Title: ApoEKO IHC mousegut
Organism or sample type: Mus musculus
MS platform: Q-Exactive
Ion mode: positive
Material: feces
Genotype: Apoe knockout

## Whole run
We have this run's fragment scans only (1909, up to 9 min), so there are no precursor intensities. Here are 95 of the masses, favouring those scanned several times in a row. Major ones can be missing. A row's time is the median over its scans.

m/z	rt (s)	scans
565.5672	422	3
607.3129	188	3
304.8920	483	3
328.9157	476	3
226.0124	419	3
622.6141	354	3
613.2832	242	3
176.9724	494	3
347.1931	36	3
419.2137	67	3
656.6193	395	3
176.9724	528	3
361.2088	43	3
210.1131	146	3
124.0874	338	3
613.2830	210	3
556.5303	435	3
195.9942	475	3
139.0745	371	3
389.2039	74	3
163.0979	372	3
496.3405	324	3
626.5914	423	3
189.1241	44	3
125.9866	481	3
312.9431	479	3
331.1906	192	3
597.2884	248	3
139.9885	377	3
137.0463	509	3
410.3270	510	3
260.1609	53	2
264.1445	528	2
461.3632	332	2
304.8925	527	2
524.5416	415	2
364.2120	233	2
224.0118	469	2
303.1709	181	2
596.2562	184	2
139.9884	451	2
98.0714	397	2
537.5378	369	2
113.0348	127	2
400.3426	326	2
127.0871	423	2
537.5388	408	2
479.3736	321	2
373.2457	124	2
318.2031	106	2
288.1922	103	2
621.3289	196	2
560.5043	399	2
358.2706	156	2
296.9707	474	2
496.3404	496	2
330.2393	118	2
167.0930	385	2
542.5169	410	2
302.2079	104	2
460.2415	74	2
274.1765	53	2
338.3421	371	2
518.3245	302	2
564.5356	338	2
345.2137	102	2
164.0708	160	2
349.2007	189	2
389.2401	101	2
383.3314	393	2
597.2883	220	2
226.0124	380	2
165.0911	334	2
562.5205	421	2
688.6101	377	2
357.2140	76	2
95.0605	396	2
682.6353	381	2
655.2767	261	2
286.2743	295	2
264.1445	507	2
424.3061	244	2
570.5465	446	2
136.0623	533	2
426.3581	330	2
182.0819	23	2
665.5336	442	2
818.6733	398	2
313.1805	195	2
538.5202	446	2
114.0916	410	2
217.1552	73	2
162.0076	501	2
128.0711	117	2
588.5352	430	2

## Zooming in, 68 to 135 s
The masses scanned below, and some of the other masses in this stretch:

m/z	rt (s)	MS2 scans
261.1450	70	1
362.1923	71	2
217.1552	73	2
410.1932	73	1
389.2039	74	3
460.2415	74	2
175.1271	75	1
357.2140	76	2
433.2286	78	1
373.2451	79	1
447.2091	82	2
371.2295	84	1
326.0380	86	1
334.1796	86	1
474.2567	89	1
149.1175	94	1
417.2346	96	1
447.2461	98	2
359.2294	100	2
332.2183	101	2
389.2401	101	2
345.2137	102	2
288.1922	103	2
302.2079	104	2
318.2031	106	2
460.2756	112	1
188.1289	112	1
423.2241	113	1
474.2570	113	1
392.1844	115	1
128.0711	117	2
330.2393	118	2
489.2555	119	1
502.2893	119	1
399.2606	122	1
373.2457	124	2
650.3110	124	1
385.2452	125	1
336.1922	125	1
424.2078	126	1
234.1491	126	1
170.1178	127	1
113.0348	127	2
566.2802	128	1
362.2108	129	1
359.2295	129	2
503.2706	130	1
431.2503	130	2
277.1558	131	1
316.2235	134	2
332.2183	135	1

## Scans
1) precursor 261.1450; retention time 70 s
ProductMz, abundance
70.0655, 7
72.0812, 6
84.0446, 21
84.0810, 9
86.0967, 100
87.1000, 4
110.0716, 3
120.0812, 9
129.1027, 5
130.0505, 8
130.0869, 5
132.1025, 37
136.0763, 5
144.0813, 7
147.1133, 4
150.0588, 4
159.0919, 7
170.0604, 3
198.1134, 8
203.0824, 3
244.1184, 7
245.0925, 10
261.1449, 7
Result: [M+H]+ of C11H20N2O5; a weak lead is gamma-Glutamylleucine, CC(C)CC(NC(=O)CCC(N)C(=O)O)C(=O)O or something close to it. (p = 0.54). Likely class: Carboxylic acids and derivatives.
Fragment ions: 70.0655 = C4H8N+; 72.0812 = C4H10N+; 84.0446 = C4H6NO+; 84.0810 = C5H10N+; 86.0967 = C5H12N+; 120.0812 = C8H10N+; 129.1027 = C6H13N2O+; 130.0505 = C5H8NO3+; 130.0869 = C6H12NO2+; 132.1025 = C6H14NO2+; 136.0763 = C8H10NO+; 144.0813 = C10H10N+; 147.1133 = C6H15N2O2+; 159.0919 = C10H11N2+; 198.1134 = C10H16NO3+ (CH5NO2 lost); 244.1184 = C11H18NO5+ (NH3 lost); 261.1449 = precursor

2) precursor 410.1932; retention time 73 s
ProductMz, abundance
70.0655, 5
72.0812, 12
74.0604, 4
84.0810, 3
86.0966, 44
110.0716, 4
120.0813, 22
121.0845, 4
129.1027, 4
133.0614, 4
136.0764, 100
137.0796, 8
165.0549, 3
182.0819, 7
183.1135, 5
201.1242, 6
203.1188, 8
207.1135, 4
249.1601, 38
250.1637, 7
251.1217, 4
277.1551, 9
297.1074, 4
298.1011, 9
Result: C19H28N3O7+; most likely C19H27N3O7 as [M+H]+. No structure assigned. (p = 0.96). Likely class: Polypeptides.
Fragment ions: 70.0655 = C4H8N+; 72.0812 = C4H10N+; 86.0966 = C5H12N+; 120.0813 = C8H10N+; 129.1027 = C6H13N2O+; 133.0614 = C4H9N2O3+; 136.0764 = C8H10NO+; 182.0819 = C9H12NO3+; 183.1135 = C9H15N2O2+; 201.1242 = C9H17N2O3+; 203.1188 = C12H15N2O+; 249.1601 = C14H21N2O2+; 277.1551 = C15H21N2O3+
Structure candidates for C19H27N3O7 [M+H]+, most likely first: Leu-Tyr-Asp, CC(C)CC(N)C(=O)NC(Cc1ccc(O)cc1)C(=O)NC(CC(=O)O)C(=O)O, p=0.25; Ile-Tyr-Asp, CCC(C)C(N)C(=O)NC(Cc1ccc(O)cc1)C(=O)NC(CC(=O)O)C(=O)O, p=0.06; none of these, p=0.69

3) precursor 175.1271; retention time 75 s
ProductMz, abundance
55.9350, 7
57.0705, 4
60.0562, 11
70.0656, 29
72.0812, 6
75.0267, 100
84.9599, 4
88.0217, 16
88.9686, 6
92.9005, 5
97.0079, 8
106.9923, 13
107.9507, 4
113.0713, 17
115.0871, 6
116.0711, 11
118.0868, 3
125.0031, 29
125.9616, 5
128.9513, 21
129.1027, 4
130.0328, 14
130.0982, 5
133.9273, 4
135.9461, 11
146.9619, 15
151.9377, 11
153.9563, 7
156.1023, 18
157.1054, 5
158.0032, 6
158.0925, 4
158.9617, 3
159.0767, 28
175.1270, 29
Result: Ion formula probably C8H19N2S+. Much of the strong signal is not assigned to this ion.

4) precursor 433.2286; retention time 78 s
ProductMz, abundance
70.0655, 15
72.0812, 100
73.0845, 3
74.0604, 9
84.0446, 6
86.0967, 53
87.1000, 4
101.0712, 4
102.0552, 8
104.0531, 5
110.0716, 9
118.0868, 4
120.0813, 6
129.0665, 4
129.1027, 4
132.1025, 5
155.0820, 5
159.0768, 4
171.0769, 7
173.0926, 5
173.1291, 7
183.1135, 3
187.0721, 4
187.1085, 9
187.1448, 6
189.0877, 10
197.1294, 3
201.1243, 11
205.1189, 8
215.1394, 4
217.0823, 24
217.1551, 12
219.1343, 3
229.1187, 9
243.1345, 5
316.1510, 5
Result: C18H33N4O8+; most likely C18H32N4O8 as [M+H]+. No structure assigned. (p = 0.90). Likely class: Polypeptides.
Fragment ions: 70.0655 = C4H8N+; 72.0812 = C4H10N+; 74.0604 = C3H8NO+; 84.0446 = C4H6NO+; 86.0967 = C5H12N+; 101.0712 = C4H9N2O+; 102.0552 = C4H8NO2+; 110.0716 = C5H8N3+; 118.0868 = C5H12NO2+; 120.0813 = C8H10N+; 129.0665 = C5H9N2O2+; 129.1027 = C6H13N2O+; 132.1025 = C6H14NO2+; 155.0820 = C7H11N2O2+; 171.0769 = C7H11N2O3+; 173.0926 = C7H13N2O3+; 173.1291 = C8H17N2O2+; 187.0721 = C7H11N2O4+; 187.1085 = C8H15N2O3+; 187.1448 = C9H19N2O2+; 189.0877 = C7H13N2O4+; 201.1243 = C9H17N2O3+; 205.1189 = C8H17N2O4+; 217.0823 = C8H13N2O5+; 217.1551 = C10H21N2O3+; 229.1187 = C10H17N2O4+; 243.1345 = C11H19N2O4+; 316.1510 = C13H22N3O6+

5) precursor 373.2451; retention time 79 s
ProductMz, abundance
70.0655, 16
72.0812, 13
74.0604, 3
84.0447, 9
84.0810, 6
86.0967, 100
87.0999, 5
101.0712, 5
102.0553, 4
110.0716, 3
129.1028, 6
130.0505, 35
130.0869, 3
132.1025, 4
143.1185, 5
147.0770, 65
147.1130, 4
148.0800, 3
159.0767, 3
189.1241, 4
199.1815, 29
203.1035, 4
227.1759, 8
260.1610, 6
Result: [M+H]+ of C17H32N4O5; a weak lead is Ile-Ile-Gln, CCC(C)C(N)C(=O)NC(C(=O)NC(CCC(N)=O)C(=O)O)C(C)CC or something close to it. (p = 0.52). Likely class: Polypeptides.
Fragment ions: 70.0655 = C4H8N+; 72.0812 = C4H10N+; 84.0447 = C4H6NO+; 84.0810 = C5H10N+; 86.0967 = C5H12N+; 101.0712 = C4H9N2O+; 129.1028 = C6H13N2O+; 130.0505 = C5H8NO3+; 132.1025 = C6H14NO2+; 143.1185 = C7H15N2O+; 147.0770 = C5H11N2O3+; 189.1241 = C8H17N2O3+; 199.1815 = C11H23N2O+; 227.1759 = C12H23N2O2+; 260.1610 = C11H22N3O4+
Structure candidates for C17H32N4O5 [M+H]+, most likely first: Ile-Ile-Gln, CCC(C)C(N)C(=O)NC(C(=O)NC(CCC(N)=O)C(=O)O)C(C)CC, p=0.12; Ile-Leu-Gln, CCC(C)C(N)C(=O)NC(CC(C)C)C(=O)NC(CCC(N)=O)C(=O)O, p=0.04; Leu-Leu-Gln, CC(C)CC(N)C(=O)NC(CC(C)C)C(=O)NC(CCC(N)=O)C(=O)O, p=0.03; none of these, p=0.81

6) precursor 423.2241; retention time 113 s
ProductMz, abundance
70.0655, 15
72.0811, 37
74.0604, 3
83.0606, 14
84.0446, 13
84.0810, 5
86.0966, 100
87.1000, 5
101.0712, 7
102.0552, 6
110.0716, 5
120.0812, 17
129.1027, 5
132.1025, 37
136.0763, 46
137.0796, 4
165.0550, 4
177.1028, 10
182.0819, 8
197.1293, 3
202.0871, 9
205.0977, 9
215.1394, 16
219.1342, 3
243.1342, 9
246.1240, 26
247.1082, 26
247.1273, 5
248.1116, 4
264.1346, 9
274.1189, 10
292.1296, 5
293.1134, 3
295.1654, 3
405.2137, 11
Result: C20H31N4O6+; most likely C20H30N4O6 as [M+H]+. No structure assigned. (p = 0.98). Likely class: Polypeptides.
Fragment ions: 70.0655 = C4H8N+; 72.0811 = C4H10N+; 83.0606 = C4H7N2+; 84.0446 = C4H6NO+; 84.0810 = C5H10N+; 86.0966 = C5H12N+; 101.0712 = C4H9N2O+; 102.0552 = C4H8NO2+; 110.0716 = C5H8N3+; 120.0812 = C8H10N+; 129.1027 = C6H13N2O+; 132.1025 = C6H14NO2+; 136.0763 = C8H10NO+; 165.0550 = C9H9O3+; 177.1028 = C10H13N2O+; 182.0819 = C9H12NO3+; 202.0871 = C12H12NO2+; 205.0977 = C11H13N2O2+; 215.1394 = C10H19N2O3+; 243.1342 = C11H19N2O4+; 246.1240 = C13H16N3O2+; 247.1082 = C13H15N2O3+; 264.1346 = C13H18N3O3+; 274.1189 = C14H16N3O3+; 292.1296 = C14H18N3O4+; 405.2137 = C20H29N4O5+ (H2O lost)
Structure candidates for C20H30N4O6 [M+H]+, most likely first: Gln-Tyr-Leu, CC(C)CC(NC(=O)C(Cc1ccc(O)cc1)NC(=O)C(N)CCC(N)=O)C(=O)O, p=0.17; Gln-Tyr-Ile, CCC(C)C(NC(=O)C(Cc1ccc(O)cc1)NC(=O)C(N)CCC(N)=O)C(=O)O, p=0.14; none of these, p=0.69

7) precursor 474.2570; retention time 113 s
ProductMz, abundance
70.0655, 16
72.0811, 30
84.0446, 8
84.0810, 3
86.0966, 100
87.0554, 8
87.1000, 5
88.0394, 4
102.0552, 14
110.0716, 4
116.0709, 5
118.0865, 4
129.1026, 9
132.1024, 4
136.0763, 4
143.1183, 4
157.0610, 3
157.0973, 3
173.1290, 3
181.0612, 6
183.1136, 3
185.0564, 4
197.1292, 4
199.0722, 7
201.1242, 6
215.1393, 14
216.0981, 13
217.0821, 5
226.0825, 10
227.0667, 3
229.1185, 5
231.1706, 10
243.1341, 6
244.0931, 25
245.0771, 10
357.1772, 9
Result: C20H36N5O8+; most likely C20H35N5O8 as [M+H]+. No structure assigned. A better scan would help confirm this. (p = 0.85).
Fragment ions: 70.0655 = C4H8N+; 72.0811 = C4H10N+; 84.0446 = C4H6NO+; 86.0966 = C5H12N+; 87.0554 = C3H7N2O+; 88.0394 = C3H6NO2+; 102.0552 = C4H8NO2+; 110.0716 = C5H8N3+; 116.0709 = C5H10NO2+; 129.1026 = C6H13N2O+; 132.1024 = C6H14NO2+; 136.0763 = C8H10NO+; 181.0612 = C8H9N2O3+; 199.0722 = C8H11N2O4+; 201.1242 = C9H17N2O3+; 215.1393 = C10H19N2O3+; 216.0981 = C8H14N3O4+; 217.0821 = C8H13N2O5+; 226.0825 = C9H12N3O4+; 229.1185 = C10H17N2O4+; 231.1706 = C11H23N2O3+; 243.1341 = C11H19N2O4+; 244.0931 = C9H14N3O5+; 245.0771 = C9H13N2O6+; 357.1772 = C15H25N4O6+

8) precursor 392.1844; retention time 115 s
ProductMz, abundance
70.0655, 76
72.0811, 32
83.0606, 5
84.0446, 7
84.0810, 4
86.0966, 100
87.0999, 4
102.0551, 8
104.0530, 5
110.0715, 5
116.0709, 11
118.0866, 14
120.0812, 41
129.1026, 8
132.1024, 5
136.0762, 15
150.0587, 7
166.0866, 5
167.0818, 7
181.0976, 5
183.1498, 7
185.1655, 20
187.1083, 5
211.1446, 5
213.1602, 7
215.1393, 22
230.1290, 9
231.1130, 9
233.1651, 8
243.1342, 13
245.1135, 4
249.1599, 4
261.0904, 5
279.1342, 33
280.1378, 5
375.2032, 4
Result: C16H30N3O6S+; most likely C16H29N3O6S as [M+H]+. No structure assigned. (p = 0.84).
Fragment ions: 70.0655 = C4H8N+; 72.0811 = C4H10N+; 83.0606 = C4H7N2+; 84.0446 = C4H6NO+; 84.0810 = C5H10N+; 86.0966 = C5H12N+; 102.0551 = C4H8NO2+; 104.0530 = C4H10NS+; 110.0715 = C5H8N3+; 116.0709 = C5H10NO2+; 118.0866 = C5H12NO2+; 120.0812 = C8H10N+; 129.1026 = C6H13N2O+; 132.1024 = C6H14NO2+; 136.0762 = C8H10NO+; 150.0587 = C5H12NO2S+; 166.0866 = C9H12NO2+; 167.0818 = C8H11N2O2+; 181.0976 = C9H13N2O2+; 183.1498 = C10H19N2O+; 185.1655 = C10H21N2O+; 187.1083 = C8H15N2O3+; 211.1446 = C11H19N2O2+; 213.1602 = C11H21N2O2+; 215.1393 = C10H19N2O3+; 230.1290 = C13H16N3O+; 231.1130 = C13H15N2O2+; 233.1651 = C14H21N2O+; 243.1342 = C11H19N2O4+; 245.1135 = C10H17N2O5+; 261.0904 = C10H17N2O4S+; 279.1342 = C14H19N2O4+
Structure candidates for C16H29N3O6S [M+H]+, most likely first: Ile-Glu-Met, CCC(C)C(N)C(=O)NC(CCC(=O)O)C(=O)NC(CCSC)C(=O)O, p=0.47; none of these, p=0.53

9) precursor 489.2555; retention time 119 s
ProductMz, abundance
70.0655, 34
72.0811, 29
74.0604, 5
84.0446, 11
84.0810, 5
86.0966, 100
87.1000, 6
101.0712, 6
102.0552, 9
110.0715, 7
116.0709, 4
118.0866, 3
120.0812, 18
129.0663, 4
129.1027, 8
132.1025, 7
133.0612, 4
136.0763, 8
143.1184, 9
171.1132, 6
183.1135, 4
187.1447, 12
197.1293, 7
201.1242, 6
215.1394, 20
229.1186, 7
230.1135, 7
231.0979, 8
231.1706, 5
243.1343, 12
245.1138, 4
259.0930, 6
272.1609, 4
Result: C21H37N4O9+; most likely C21H36N4O9 as [M+H]+. No structure assigned. (p = 0.89). Likely class: Polypeptides.
Fragment ions: 70.0655 = C4H8N+; 72.0811 = C4H10N+; 74.0604 = C3H8NO+; 84.0446 = C4H6NO+; 84.0810 = C5H10N+; 86.0966 = C5H12N+; 101.0712 = C4H9N2O+; 102.0552 = C4H8NO2+; 110.0715 = C5H8N3+; 120.0812 = C8H10N+; 129.0663 = C5H9N2O2+; 129.1027 = C6H13N2O+; 132.1025 = C6H14NO2+; 136.0763 = C8H10NO+; 143.1184 = C7H15N2O+; 171.1132 = C8H15N2O2+; 183.1135 = C9H15N2O2+; 187.1447 = C9H19N2O2+; 197.1293 = C10H17N2O2+; 201.1242 = C9H17N2O3+; 215.1394 = C10H19N2O3+; 229.1186 = C10H17N2O4+; 230.1135 = C9H16N3O4+; 231.0979 = C9H15N2O5+; 231.1706 = C11H23N2O3+; 243.1343 = C11H19N2O4+; 259.0930 = C10H15N2O6+; 272.1609 = C12H22N3O4+

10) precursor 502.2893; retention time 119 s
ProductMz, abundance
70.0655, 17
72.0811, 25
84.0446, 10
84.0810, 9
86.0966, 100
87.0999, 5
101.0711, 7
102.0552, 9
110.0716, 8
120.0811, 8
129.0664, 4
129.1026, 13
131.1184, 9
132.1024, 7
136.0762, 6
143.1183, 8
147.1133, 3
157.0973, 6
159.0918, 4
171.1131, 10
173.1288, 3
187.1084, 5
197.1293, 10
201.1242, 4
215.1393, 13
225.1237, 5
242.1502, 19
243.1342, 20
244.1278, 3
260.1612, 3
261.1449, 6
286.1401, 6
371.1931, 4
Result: Ion formula probably C22H40N5O8+. (p = 0.68).
Fragment ions: 70.0655 = C4H8N+; 72.0811 = C4H10N+; 84.0446 = C4H6NO+; 84.0810 = C5H10N+; 86.0966 = C5H12N+; 101.0711 = C4H9N2O+; 102.0552 = C4H8NO2+; 110.0716 = C5H8N3+; 120.0811 = C8H10N+; 129.1026 = C6H13N2O+; 131.1184 = C6H15N2O+; 132.1024 = C6H14NO2+; 136.0762 = C8H10NO+; 143.1183 = C7H15N2O+; 157.0973 = C7H13N2O2+; 171.1131 = C8H15N2O2+; 187.1084 = C8H15N2O3+; 197.1293 = C10H17N2O2+; 201.1242 = C9H17N2O3+; 215.1393 = C10H19N2O3+; 225.1237 = C11H17N2O3+; 242.1502 = C11H20N3O3+; 243.1342 = C11H19N2O4+; 261.1449 = C11H21N2O5+; 286.1401 = C12H20N3O5+

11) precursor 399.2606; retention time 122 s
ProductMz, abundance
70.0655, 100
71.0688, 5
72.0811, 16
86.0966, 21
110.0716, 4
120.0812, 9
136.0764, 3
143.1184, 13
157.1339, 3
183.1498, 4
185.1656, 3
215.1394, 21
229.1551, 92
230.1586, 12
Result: [M+H]+ of C19H34N4O5; a weak lead is CCC(C)C(NC(=O)C1CCCN1C(=O)C(NC(=O)C(C)N)C(C)C)C(=O)O or something close to it. (p = 0.52). Likely class: Polypeptides.
Fragment ions: 70.0655 = C4H8N+; 72.0811 = C4H10N+; 86.0966 = C5H12N+; 120.0812 = C8H10N+; 143.1184 = C7H15N2O+; 183.1498 = C10H19N2O+; 215.1394 = C10H19N2O3+; 229.1551 = C11H21N2O3+
Structure candidates for C19H34N4O5 [M+H]+, most likely first: CCC(C)C(NC(=O)C1CCCN1C(=O)C(NC(=O)C(C)N)C(C)C)C(=O)O, p=0.12; CCC(C)C(NC(=O)C1CCCN1C(=O)C(C)NC(=O)C(N)C(C)C)C(=O)O (in silico), p=0.04; none of these, p=0.84

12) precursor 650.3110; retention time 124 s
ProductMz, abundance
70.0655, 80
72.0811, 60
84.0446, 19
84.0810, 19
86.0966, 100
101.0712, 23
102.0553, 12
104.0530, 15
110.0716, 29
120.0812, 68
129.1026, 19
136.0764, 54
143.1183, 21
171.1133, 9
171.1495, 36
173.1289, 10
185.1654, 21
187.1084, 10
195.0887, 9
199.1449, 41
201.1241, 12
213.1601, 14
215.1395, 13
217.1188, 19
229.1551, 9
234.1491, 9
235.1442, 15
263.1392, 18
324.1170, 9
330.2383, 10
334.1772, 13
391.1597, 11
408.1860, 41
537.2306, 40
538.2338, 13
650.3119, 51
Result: C27H45N7NaO10+; most likely C27H45N7O10 as [M+Na]+. No structure assigned. (p = 0.85). Likely class: Carboxylic acids and derivatives. Another ion of the same compound would help confirm this.
Fragment ions: 70.0655 = C4H8N+; 72.0811 = C4H10N+; 84.0446 = C4H6NO+; 84.0810 = C5H10N+; 86.0966 = C5H12N+; 101.0712 = C4H9N2O+; 102.0553 = C4H8NO2+; 110.0716 = C5H8N3+; 120.0812 = C8H10N+; 129.1026 = C6H13N2O+; 136.0764 = C8H10NO+; 143.1183 = C7H15N2O+; 171.1133 = C8H15N2O2+; 171.1495 = C9H19N2O+; 173.1289 = C8H17N2O2+; 185.1654 = C10H21N2O+; 187.1084 = C8H15N2O3+; 195.0887 = C8H11N4O2+; 199.1449 = C10H19N2O2+; 201.1241 = C9H17N2O3+; 213.1601 = C11H21N2O2+; 215.1395 = C10H19N2O3+; 217.1188 = C9H17N2O4+; 229.1551 = C11H21N2O3+; 234.1491 = C14H20NO2+; 235.1442 = C13H19N2O2+; 263.1392 = C14H19N2O3+; 650.3119 = precursor

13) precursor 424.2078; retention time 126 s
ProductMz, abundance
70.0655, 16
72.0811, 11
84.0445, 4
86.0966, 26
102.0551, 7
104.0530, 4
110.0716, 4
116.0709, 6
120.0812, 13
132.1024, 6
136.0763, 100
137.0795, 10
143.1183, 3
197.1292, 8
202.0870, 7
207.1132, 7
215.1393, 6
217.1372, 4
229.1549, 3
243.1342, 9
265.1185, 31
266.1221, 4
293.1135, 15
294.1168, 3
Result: [M+H]+ of C20H29N3O7; a weak lead is Tyr-Ile-Glu, CCC(C)C(NC(=O)C(N)Cc1ccc(O)cc1)C(=O)NC(CCC(=O)O)C(=O)O or something close to it. (p = 0.51).
Fragment ions: 70.0655 = C4H8N+; 72.0811 = C4H10N+; 84.0445 = C4H6NO+; 86.0966 = C5H12N+; 102.0551 = C4H8NO2+; 110.0716 = C5H8N3+; 116.0709 = C5H10NO2+; 120.0812 = C8H10N+; 132.1024 = C6H14NO2+; 136.0763 = C8H10NO+; 197.1292 = C10H17N2O2+; 202.0870 = C12H12NO2+; 207.1132 = C11H15N2O2+; 215.1393 = C10H19N2O3+; 243.1342 = C11H19N2O4+; 265.1185 = C13H17N2O4+; 293.1135 = C14H17N2O5+

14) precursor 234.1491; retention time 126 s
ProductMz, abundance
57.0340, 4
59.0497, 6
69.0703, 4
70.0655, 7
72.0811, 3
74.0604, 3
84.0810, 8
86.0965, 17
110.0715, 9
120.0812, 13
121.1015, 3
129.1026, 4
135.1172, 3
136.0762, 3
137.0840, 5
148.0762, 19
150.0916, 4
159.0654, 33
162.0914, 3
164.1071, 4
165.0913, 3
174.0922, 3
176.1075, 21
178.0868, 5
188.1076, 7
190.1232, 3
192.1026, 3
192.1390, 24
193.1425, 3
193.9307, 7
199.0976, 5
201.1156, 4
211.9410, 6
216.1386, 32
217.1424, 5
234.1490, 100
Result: The ion is C14H20NO2+. (p = 1.00).
Fragment ions: 57.0340 = C3H5O+; 59.0497 = C3H7O+; 69.0703 = C5H9+; 70.0655 = C4H8N+; 72.0811 = C4H10N+; 74.0604 = C3H8NO+; 84.0810 = C5H10N+; 86.0965 = C5H12N+; 120.0812 = C8H10N+; 121.1015 = C9H13+; 135.1172 = C10H15+ (C4H5NO2 lost); 136.0762 = C8H10NO+ (C6H10O lost); 137.0840 = C8H11NO+•; 148.0762 = C9H10NO+ (C5H10O lost); 150.0916 = C9H12NO+ (C5H8O lost); 162.0914 = C10H12NO+ (C4H8O lost); 164.1071 = C10H14NO+ (C4H6O lost); 165.0913 = C10H13O2+ (C4H7N lost); 174.0922 = C11H12NO+ (C3H8O lost); 176.1075 = C11H14NO+ (C3H6O lost); 178.0868 = C10H12NO2+ (C4H8 lost); 188.1076 = C12H14NO+ (C2H6O lost); 190.1232 = C12H16NO+ (C2H4O lost); 192.1026 = C11H14NO2+ (C3H6 lost); 192.1390 = C12H18NO+ (C2H2O lost); 201.1156 = C13H15NO+•; 216.1386 = C14H18NO+ (H2O lost); 234.1490 = precursor

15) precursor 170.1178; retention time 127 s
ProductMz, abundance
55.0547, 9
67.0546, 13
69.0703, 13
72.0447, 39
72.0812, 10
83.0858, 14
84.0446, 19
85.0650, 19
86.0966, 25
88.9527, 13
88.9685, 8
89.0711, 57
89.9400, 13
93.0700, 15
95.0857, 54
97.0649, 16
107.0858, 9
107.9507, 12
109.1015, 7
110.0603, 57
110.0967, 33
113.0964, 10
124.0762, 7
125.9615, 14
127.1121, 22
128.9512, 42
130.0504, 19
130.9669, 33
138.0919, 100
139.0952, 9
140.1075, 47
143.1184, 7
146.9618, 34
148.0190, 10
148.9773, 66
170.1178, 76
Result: C9H16NO2+; most likely C9H15NO2 as [M+H]+. No structure assigned. A better scan would help confirm this. (p = 0.79).
Fragment ions: 55.0547 = C4H7+; 67.0546 = C5H7+; 69.0703 = C5H9+; 72.0447 = C3H6NO+ (C6H10O lost); 72.0812 = C4H10N+ (C5H6O2 lost); 83.0858 = C6H11+ (C3H5NO2 lost); 84.0446 = C4H6NO+ (C5H10O lost); 85.0650 = C5H9O+ (C4H7NO lost); 86.0966 = C5H12N+ (C4H4O2 lost); 93.0700 = C7H9+ (C2H7NO2 lost); 95.0857 = C7H11+ (C2H5NO2 lost); 97.0649 = C6H9O+ (C3H7NO lost); 107.0858 = C8H11+ (CH5NO2 lost); 109.1015 = C8H13+ (CH3NO2 lost); 110.0603 = C6H8NO+ (C3H8O lost); 110.0967 = C7H12N+ (C2H4O2 lost); 113.0964 = C7H13O+ (C2H3NO lost); 124.0762 = C7H10NO+ (C2H6O lost); 127.1121 = C8H15O+ (HNCO lost); 138.0919 = C8H12NO+ (CH4O lost); 140.1075 = C8H14NO+ (CH2O lost); 170.1178 = precursor

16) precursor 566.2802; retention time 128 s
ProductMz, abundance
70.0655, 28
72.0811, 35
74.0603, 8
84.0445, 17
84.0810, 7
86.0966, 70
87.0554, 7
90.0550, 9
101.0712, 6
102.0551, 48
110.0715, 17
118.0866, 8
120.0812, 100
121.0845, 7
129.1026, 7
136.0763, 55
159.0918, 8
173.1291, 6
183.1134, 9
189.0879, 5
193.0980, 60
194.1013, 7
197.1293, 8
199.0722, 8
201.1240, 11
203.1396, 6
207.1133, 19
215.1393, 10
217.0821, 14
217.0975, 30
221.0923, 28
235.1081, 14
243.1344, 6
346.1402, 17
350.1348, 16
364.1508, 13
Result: By mass alone: 173.1291 C8H17N2O2+, 159.0918 C10H11N2+, 136.0763 C8H10NO+, 129.1026 C6H13N2O+, 120.0812 C8H10N+, 118.0866 C5H12NO2+, 110.0715 C5H8N3+, 102.0551 C4H8NO2+, 101.0712 C4H9N2O+, 90.0550 C3H8NO2+, 87.0554 C3H7N2O+, 86.0966 C5H12N+, 84.0810 C5H10N+, 84.0445 C4H6NO+, 74.0603 C3H8NO+, 72.0811 C4H10N+, 70.0655 C4H8N+. Often a marker: 136.0763 (tyrosine immonium), 120.0812 (phenylalanine immonium), 110.0715 (histidine immonium); isomers are possible.

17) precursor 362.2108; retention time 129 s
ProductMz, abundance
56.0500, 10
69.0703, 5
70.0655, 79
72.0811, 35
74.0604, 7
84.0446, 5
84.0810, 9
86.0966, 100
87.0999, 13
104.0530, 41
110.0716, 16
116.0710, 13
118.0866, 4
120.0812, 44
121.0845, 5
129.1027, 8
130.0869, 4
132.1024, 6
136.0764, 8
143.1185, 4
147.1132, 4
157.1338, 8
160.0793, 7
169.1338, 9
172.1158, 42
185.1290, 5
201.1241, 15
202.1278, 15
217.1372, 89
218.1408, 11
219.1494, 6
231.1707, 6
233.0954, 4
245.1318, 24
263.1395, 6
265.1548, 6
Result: C16H32N3O4S+; most likely C16H31N3O4S as [M+H]+. No structure assigned. (p = 0.83).
Fragment ions: 56.0500 = C3H6N+; 69.0703 = C5H9+; 70.0655 = C4H8N+; 72.0811 = C4H10N+; 74.0604 = C3H8NO+; 84.0446 = C4H6NO+; 84.0810 = C5H10N+; 86.0966 = C5H12N+; 104.0530 = C4H10NS+; 110.0716 = C5H8N3+; 116.0710 = C5H10NO2+; 118.0866 = C5H12NO2+; 120.0812 = C8H10N+; 129.1027 = C6H13N2O+; 130.0869 = C6H12NO2+; 132.1024 = C6H14NO2+; 136.0764 = C8H10NO+; 143.1185 = C7H15N2O+; 147.1132 = C6H15N2O2+; 157.1338 = C8H17N2O+; 160.0793 = C7H14NOS+; 169.1338 = C9H17N2O+; 172.1158 = C9H18NS+; 185.1290 = C9H17N2O2+; 201.1241 = C9H17N2O3+; 217.1372 = C10H21N2OS+; 219.1494 = C13H19N2O+; 231.1707 = C11H23N2O3+; 233.0954 = C9H17N2O3S+; 245.1318 = C11H21N2O2S+; 265.1548 = C14H21N2O3+
Structure candidates for C16H31N3O4S [M+H]+, most likely first: Met-Ile-Val, CCC(C)C(NC(=O)C(N)CCSC)C(=O)NC(C(=O)O)C(C)C, p=0.11; Met-Leu-Val, CSCCC(N)C(=O)NC(CC(C)C)C(=O)NC(C(=O)O)C(C)C, p=0.09; none of these, p=0.80

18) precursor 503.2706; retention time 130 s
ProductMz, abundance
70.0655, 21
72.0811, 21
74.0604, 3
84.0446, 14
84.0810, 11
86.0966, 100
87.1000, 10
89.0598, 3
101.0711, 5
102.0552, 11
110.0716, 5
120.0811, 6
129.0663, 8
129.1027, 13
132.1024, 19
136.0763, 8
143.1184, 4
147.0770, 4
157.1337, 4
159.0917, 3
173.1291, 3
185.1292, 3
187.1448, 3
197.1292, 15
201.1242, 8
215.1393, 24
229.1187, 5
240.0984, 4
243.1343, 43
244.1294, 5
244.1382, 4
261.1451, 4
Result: Ion formula probably C22H39N4O9+. (p = 0.74).
Fragment ions: 70.0655 = C4H8N+; 72.0811 = C4H10N+; 84.0446 = C4H6NO+; 84.0810 = C5H10N+; 86.0966 = C5H12N+; 101.0711 = C4H9N2O+; 102.0552 = C4H8NO2+; 110.0716 = C5H8N3+; 120.0811 = C8H10N+; 129.0663 = C5H9N2O2+; 129.1027 = C6H13N2O+; 132.1024 = C6H14NO2+; 136.0763 = C8H10NO+; 143.1184 = C7H15N2O+; 147.0770 = C5H11N2O3+; 157.1337 = C8H17N2O+; 197.1292 = C10H17N2O2+; 201.1242 = C9H17N2O3+; 215.1393 = C10H19N2O3+; 229.1187 = C10H17N2O4+; 240.0984 = C10H14N3O4+; 243.1343 = C11H19N2O4+; 244.1294 = C10H18N3O4+; 261.1451 = C11H21N2O5+

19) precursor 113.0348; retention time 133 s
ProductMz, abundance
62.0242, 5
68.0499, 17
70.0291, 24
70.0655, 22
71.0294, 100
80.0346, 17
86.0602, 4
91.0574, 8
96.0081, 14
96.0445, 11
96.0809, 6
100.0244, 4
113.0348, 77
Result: C4H5N2O2+; most likely C4H4N2O2 as [M+H]+. No structure assigned. Much of the strong signal is not assigned to this ion.

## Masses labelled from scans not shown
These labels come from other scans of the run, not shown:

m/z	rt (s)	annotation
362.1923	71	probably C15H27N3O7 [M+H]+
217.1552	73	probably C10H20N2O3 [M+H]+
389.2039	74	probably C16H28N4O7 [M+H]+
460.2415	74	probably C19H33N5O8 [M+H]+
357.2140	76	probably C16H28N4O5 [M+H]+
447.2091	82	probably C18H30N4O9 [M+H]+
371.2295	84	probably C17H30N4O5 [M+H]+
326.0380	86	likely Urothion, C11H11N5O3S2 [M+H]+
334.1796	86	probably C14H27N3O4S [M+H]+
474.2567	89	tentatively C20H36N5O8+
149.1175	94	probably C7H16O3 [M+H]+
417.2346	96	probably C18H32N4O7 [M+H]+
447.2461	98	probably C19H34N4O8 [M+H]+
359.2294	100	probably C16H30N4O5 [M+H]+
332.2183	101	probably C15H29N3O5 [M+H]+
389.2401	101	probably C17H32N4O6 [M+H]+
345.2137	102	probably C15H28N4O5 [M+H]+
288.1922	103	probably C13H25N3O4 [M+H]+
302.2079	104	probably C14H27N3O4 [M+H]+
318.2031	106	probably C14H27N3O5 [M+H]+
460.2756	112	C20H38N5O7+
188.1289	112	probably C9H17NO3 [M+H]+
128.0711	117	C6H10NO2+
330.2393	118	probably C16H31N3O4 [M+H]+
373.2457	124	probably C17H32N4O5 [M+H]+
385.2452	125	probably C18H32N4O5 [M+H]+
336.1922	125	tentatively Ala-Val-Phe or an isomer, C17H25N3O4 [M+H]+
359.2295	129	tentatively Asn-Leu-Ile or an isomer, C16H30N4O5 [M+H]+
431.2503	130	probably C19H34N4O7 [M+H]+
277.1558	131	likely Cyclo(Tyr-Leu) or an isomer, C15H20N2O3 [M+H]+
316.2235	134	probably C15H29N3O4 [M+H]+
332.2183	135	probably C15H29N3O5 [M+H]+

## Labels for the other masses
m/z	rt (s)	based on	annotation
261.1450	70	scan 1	tentatively gamma-Glutamylleucine or an isomer, C11H20N2O5 [M+H]+
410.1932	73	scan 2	probably C19H27N3O7 [M+H]+
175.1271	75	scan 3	tentatively C8H19N2S+ (the spectrum may be mixed)
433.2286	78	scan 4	probably C18H32N4O8 [M+H]+
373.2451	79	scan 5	tentatively Ile-Ile-Gln or an isomer, C17H32N4O5 [M+H]+
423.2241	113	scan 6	probably C20H30N4O6 [M+H]+
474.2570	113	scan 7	probably C20H35N5O8 [M+H]+
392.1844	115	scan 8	probably C16H29N3O6S [M+H]+
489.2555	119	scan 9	probably C21H36N4O9 [M+H]+
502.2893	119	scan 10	tentatively C22H40N5O8+
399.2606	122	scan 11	tentatively CCC(C)C(NC(=O)C1CCCN1C(=O)C(NC(=O)C(C)N)C(C)C)C(=O)O or an isomer, C19H34N4O5 [M+H]+
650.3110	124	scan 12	probably C27H45N7O10 [M+Na]+
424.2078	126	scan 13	tentatively Tyr-Ile-Glu or an isomer, C20H29N3O7 [M+H]+
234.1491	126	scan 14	C14H20NO2+
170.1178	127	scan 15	probably C9H15NO2 [M+H]+
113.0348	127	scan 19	probably C4H4N2O2 [M+H]+ (the spectrum may be mixed)
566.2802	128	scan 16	unknown
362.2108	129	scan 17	probably C16H31N3O4S [M+H]+
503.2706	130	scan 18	tentatively C22H39N4O9+